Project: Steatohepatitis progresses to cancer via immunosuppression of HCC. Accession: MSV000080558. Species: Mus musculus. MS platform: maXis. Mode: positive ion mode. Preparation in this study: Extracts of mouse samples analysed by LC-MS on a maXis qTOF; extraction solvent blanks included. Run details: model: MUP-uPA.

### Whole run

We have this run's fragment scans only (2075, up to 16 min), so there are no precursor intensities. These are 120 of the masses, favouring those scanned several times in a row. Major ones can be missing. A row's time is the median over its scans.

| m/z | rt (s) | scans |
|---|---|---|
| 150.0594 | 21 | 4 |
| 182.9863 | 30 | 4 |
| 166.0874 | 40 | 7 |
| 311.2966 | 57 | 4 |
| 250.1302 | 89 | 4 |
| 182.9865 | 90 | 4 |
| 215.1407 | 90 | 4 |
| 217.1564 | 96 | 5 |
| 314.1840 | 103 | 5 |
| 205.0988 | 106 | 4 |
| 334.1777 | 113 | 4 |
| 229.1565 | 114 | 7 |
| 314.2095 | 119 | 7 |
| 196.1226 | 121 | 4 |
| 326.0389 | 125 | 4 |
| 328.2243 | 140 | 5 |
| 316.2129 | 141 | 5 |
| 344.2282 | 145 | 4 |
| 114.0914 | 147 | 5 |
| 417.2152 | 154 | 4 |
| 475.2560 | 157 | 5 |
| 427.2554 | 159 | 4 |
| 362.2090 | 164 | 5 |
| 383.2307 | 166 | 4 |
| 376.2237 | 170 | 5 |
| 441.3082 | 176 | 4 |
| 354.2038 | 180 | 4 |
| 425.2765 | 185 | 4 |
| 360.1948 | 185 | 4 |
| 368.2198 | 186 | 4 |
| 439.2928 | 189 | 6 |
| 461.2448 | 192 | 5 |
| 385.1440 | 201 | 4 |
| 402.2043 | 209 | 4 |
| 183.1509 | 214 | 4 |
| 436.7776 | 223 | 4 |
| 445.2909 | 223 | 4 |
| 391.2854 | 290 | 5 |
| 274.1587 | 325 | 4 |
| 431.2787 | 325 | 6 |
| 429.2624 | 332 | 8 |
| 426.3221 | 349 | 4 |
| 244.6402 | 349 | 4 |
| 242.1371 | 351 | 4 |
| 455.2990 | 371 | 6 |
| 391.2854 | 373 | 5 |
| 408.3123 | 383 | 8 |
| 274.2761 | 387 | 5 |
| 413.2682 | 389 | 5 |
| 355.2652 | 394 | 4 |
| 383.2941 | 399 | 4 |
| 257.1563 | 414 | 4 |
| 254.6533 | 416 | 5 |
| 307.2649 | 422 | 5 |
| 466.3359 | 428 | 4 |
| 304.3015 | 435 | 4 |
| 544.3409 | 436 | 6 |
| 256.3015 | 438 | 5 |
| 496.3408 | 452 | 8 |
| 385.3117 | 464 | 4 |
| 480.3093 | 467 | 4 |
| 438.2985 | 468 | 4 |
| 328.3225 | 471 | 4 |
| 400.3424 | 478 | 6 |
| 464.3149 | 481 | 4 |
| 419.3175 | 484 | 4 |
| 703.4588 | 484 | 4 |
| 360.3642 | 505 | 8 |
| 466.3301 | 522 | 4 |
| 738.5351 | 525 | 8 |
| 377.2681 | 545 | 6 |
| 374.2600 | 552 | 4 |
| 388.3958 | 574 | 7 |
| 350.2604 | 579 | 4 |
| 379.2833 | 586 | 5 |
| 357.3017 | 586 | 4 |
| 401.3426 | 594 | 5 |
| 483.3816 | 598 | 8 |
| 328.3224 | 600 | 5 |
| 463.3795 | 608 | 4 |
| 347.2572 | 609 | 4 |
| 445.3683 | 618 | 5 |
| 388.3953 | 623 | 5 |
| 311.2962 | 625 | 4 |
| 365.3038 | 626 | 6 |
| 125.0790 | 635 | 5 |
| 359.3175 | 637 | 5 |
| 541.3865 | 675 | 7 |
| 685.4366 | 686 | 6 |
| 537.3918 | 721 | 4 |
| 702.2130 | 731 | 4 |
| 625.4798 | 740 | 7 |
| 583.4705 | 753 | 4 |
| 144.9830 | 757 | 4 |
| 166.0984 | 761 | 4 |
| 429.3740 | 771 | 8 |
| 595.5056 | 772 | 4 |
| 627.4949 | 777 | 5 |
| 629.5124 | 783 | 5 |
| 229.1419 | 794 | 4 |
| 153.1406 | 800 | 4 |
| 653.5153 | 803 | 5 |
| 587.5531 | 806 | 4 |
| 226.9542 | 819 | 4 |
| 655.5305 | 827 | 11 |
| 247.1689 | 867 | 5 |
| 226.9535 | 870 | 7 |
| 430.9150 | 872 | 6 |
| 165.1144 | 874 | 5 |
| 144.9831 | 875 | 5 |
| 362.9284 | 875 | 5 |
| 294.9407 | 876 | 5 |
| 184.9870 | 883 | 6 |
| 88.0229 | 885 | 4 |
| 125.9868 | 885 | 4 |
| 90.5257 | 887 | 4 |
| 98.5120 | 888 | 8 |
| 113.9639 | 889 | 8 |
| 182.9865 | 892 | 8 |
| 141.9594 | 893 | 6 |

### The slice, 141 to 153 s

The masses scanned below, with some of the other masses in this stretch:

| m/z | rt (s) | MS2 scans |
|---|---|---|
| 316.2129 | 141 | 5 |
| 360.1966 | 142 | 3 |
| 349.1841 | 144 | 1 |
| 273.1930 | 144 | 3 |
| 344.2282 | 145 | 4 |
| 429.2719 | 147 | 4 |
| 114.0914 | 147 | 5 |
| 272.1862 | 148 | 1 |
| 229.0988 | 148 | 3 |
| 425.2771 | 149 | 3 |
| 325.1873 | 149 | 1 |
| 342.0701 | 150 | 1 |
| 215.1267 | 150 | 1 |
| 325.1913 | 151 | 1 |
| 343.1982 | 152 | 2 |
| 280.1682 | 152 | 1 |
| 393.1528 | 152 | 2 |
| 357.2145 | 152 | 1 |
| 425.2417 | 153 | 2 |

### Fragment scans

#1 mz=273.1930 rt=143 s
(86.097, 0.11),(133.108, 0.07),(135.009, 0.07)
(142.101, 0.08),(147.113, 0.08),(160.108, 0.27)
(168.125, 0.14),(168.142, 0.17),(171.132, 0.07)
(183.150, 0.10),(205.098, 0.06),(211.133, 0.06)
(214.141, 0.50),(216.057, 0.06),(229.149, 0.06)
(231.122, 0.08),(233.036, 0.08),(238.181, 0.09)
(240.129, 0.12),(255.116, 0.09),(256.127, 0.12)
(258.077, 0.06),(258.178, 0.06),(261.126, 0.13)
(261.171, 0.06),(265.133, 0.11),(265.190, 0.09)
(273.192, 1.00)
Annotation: The ion is C12H25N4O3+. This scan alone may not settle the call.

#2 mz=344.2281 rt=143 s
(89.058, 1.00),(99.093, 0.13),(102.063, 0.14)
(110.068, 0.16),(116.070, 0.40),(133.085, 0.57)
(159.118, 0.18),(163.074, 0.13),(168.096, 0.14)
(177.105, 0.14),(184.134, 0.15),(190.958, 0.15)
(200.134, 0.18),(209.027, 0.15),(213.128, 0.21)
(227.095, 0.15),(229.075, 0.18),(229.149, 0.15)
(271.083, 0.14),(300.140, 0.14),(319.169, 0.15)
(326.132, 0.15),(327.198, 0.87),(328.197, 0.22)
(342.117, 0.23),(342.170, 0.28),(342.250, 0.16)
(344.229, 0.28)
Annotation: Tentative composition C14H34NO8+.

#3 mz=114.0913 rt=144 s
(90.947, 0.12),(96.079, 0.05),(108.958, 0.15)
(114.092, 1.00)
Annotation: Ion C6H12NO+, likely [M+H]+ of C6H11NO; structure open.

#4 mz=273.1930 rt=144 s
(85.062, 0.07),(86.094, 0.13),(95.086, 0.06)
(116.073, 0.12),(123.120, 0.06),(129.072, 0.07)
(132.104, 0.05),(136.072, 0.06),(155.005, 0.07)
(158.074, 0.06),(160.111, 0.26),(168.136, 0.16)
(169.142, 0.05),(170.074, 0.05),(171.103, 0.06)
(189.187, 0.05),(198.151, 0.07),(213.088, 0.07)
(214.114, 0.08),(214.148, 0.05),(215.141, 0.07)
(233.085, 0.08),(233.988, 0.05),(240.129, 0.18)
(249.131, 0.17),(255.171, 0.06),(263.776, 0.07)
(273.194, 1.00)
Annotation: The ion is C12H25N4O3+. This scan alone may not settle the call.

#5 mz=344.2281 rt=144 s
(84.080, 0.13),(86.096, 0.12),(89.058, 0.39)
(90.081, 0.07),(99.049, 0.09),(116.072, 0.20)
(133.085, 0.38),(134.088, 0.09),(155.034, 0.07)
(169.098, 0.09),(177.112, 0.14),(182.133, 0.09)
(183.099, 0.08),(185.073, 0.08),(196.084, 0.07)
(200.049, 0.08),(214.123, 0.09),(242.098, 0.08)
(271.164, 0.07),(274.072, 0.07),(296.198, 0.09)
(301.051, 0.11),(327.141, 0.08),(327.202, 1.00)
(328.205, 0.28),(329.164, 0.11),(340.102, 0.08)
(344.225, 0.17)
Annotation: Tentatively heptaethylene glycol, OCCOCCOCCOCCOCCOCCOCCO (C14H30O8, [M+NH4]+). This scan alone may not settle the call.
Peak formulas, by exact mass: 89.058 = C4H9O2+; 133.085 = C6H13O3+; 155.034 = C7H7O4+; 177.112 = C8H17O4+; 327.202 = C14H31O8+ (loss of NH3); 344.225 = C14H34NO8+ precursor
Possible structures for C14H30O8 [M+NH4]+ (probability): 0.54 heptaethylene glycol, OCCOCCOCCOCCOCCOCCOCCO; 0.46 other

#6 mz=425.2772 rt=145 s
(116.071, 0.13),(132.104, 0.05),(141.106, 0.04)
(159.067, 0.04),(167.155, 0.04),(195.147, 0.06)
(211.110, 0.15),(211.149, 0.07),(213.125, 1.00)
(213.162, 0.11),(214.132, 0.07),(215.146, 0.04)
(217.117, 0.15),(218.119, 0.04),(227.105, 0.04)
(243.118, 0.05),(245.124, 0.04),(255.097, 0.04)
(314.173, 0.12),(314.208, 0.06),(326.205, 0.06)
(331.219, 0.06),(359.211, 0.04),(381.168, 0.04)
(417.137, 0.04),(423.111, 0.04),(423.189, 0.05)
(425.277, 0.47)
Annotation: Tentative composition C21H37N4O5+. This scan alone may not settle the call.
Peak formulas, by exact mass: 116.071 = C5H10NO2+; 211.149 = C16H19+; 214.132 = C13H16N3+; 217.117 = C9H17N2O4+; 326.205 = C16H28N3O4+ (loss of C5H9NO); 331.219 = C16H31N2O5+ (loss of C5H6N2); 359.211 = C19H27N4O3+; 425.277 = C21H37N4O5+ precursor

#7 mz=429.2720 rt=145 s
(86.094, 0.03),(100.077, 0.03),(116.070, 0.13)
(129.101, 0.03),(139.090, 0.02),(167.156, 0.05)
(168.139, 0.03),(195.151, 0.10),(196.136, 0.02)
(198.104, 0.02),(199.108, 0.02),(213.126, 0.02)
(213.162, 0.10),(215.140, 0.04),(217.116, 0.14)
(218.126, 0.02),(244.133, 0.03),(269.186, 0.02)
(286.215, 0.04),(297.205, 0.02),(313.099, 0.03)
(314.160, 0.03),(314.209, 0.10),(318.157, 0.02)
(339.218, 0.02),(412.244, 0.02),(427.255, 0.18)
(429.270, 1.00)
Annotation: Ion C20H37N4O6+, likely [M+H]+ of C20H36N4O6; structure open. This scan alone may not settle the call.
Peak formulas, by exact mass: 100.077 = C5H10NO+; 116.070 = C5H10NO2+; 129.101 = C6H13N2O+; 168.139 = C10H18NO+; 199.108 = C9H15N2O3+; 213.162 = C16H21+; 215.140 = C10H19N2O3+; 217.116 = C9H17N2O4+; 269.186 = C14H25N2O3+ (loss of C6H12N2O3); 314.160 = C15H24NO6+ (loss of C5H13N3); 314.209 = C15H28N3O4+ (loss of C5H9NO2); 412.244 = C20H34N3O6+ (loss of NH3); 429.270 = C20H37N4O6+ precursor

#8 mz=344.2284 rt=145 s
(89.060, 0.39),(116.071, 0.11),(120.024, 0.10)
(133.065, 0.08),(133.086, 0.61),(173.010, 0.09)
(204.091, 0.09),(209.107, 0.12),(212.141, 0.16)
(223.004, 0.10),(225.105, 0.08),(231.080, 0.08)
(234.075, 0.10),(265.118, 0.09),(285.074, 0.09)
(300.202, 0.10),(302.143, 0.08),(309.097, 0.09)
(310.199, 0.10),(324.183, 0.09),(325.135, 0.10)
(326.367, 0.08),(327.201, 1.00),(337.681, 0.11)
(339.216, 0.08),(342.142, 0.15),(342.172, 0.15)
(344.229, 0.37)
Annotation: Tentatively heptaethylene glycol, OCCOCCOCCOCCOCCOCCOCCO (C14H30O8, [M+NH4]+). This scan alone may not settle the call.
Peak formulas, by exact mass: 89.060 = C4H9O2+; 133.065 = C9H9O+; 133.086 = C6H13O3+; 327.201 = C14H31O8+ (loss of NH3); 344.229 = C14H34NO8+ precursor
Possible structures for C14H30O8 [M+NH4]+ (probability): 0.54 heptaethylene glycol, OCCOCCOCCOCCOCCOCCOCCO; 0.46 other

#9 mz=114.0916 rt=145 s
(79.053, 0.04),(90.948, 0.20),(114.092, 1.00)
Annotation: Tentative composition C6H12NO+. This scan alone may not settle the call.

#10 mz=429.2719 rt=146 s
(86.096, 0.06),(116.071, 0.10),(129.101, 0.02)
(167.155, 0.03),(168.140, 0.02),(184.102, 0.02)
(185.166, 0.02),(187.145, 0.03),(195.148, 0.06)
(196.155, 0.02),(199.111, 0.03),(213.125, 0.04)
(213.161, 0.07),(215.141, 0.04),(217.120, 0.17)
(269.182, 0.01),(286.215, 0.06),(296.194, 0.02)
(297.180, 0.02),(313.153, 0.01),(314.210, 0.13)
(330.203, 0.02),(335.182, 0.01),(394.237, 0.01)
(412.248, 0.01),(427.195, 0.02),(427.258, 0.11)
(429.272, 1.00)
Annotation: Ion C20H37N4O6+, likely [M+H]+ of C20H36N4O6; structure open.
Peak formulas, by exact mass: 86.096 = C5H12N+; 116.071 = C5H10NO2+; 129.101 = C6H13N2O+; 167.155 = C10H19N2+; 185.166 = C10H21N2O+; 187.145 = C9H19N2O2+; 195.148 = C11H19N2O+; 199.111 = C14H15O+; 213.161 = C11H21N2O2+; 269.182 = C9H25N4O5+ (loss of C11H12O); 286.215 = C19H28NO+; 297.180 = C15H25N2O4+ (loss of C5H12N2O2); 313.153 = C13H21N4O5+ (loss of C7H16O); 330.203 = C15H28N3O5+ (loss of C5H9NO); 394.237 = C20H32N3O5+ (loss of H2O + NH3); 412.248 = C20H34N3O6+ (loss of NH3); 429.272 = C20H37N4O6+ precursor

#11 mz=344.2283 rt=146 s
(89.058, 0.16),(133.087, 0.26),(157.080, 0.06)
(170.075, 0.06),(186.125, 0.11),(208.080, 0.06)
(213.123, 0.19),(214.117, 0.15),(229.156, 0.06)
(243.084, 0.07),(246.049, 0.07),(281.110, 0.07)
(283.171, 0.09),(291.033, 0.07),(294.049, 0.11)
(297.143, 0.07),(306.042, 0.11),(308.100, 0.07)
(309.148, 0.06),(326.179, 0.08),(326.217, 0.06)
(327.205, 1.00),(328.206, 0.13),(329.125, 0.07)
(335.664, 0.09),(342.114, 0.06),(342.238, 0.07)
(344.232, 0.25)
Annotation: Tentative composition C14H34NO8+. This scan alone may not settle the call.

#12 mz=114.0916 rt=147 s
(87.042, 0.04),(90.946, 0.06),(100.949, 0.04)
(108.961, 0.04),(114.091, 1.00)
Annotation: Tentative composition C6H12NO+.

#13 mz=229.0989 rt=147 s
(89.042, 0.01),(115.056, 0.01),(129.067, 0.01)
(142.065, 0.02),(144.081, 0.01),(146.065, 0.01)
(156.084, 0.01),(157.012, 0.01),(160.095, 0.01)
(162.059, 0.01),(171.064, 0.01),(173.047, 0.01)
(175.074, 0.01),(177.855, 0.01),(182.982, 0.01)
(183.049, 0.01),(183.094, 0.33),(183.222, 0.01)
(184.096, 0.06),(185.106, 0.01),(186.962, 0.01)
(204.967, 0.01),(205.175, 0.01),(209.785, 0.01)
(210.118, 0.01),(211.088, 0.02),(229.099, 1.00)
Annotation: The ion is C13H13N2O2+. This scan alone may not settle the call.

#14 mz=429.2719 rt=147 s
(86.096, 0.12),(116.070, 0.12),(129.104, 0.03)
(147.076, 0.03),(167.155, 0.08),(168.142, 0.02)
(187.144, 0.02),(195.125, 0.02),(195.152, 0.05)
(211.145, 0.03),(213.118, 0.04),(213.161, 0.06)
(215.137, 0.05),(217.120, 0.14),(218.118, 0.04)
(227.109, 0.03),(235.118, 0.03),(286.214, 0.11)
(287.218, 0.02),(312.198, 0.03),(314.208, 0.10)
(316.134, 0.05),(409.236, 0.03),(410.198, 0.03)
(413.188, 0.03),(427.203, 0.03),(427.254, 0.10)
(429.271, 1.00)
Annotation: Ion C20H37N4O6+, likely [M+H]+ of C20H36N4O6; structure open. This scan alone may not settle the call.
Peak formulas, by exact mass: 86.096 = C5H12N+; 116.070 = C5H10NO2+; 147.076 = C5H11N2O3+; 167.155 = C10H19N2+; 187.144 = C9H19N2O2+; 211.145 = C11H19N2O2+; 213.118 = C5H17N4O5+; 215.137 = C10H19N2O3+; 218.118 = C13H16NO2+; 314.208 = C15H28N3O4+ (loss of C5H9NO2); 429.271 = C20H37N4O6+ precursor

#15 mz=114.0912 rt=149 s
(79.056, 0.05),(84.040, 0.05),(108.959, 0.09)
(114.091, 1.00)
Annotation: Tentative composition C6H12NO+.

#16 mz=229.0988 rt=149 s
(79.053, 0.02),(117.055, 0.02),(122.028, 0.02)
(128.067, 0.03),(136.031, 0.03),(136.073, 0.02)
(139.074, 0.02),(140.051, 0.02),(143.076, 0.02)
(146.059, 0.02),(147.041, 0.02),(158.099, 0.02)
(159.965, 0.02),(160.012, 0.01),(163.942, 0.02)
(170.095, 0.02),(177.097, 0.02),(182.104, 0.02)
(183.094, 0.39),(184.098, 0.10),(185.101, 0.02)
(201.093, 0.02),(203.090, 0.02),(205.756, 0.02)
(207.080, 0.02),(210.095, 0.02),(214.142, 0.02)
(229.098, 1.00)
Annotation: The ion is C13H13N2O2+. This scan alone may not settle the call.

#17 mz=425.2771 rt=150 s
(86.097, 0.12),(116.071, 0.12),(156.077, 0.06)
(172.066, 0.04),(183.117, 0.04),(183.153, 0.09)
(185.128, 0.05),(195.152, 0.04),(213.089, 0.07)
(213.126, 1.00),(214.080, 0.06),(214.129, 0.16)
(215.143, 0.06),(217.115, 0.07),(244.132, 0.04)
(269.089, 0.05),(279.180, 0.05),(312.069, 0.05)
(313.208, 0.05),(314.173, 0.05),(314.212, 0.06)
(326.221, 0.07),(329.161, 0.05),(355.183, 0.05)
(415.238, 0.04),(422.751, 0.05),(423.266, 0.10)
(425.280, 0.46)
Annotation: Low-mass fragments fit 116.071 C5H10NO2+, 86.097 C5H12N+.

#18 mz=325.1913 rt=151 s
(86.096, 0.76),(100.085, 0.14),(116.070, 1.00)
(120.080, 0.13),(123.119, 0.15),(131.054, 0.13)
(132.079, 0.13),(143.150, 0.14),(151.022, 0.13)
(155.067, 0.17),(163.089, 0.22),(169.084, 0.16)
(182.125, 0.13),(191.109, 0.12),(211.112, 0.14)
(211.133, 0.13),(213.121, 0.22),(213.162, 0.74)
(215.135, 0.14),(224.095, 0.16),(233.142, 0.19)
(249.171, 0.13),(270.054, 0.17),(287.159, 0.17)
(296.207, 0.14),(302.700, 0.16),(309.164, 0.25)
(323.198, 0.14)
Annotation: Low-mass fragments fit 116.070 C5H10NO2+, 86.096 C5H12N+.

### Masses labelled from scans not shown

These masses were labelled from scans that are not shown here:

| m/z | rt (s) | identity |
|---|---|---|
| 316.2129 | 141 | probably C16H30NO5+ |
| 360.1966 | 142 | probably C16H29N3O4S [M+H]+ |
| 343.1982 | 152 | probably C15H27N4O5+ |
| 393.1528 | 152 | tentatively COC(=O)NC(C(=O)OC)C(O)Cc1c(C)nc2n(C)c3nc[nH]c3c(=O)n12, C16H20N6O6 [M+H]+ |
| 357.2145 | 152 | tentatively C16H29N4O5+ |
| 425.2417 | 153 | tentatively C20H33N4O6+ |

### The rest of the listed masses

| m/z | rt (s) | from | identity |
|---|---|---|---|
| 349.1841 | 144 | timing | probably [M+Na]+ of the molecule that gives 344.2282 (tentatively heptaethylene glycol), usually a lab contaminant |
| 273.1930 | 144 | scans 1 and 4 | probably C12H25N4O3+ |
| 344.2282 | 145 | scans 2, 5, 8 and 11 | tentatively heptaethylene glycol, C14H30O8 [M+NH4]+, usually a lab contaminant |
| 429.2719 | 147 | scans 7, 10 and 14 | probably C20H36N4O6 [M+H]+ |
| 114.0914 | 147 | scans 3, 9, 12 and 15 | probably C6H11NO [M+H]+ |
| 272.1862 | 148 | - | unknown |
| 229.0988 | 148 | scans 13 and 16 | probably C13H13N2O2+ |
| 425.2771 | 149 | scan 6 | tentatively C21H37N4O5+ |
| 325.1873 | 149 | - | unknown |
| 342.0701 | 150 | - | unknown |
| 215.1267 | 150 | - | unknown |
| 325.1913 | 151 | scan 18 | unknown |
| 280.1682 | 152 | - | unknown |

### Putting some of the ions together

- At 145 s, 2 masses probably come from one molecule, tentatively heptaethylene glycol (C14H30O8), usually a lab contaminant: 344.2282 [M+NH4]+ and 349.1841 [M+Na]+.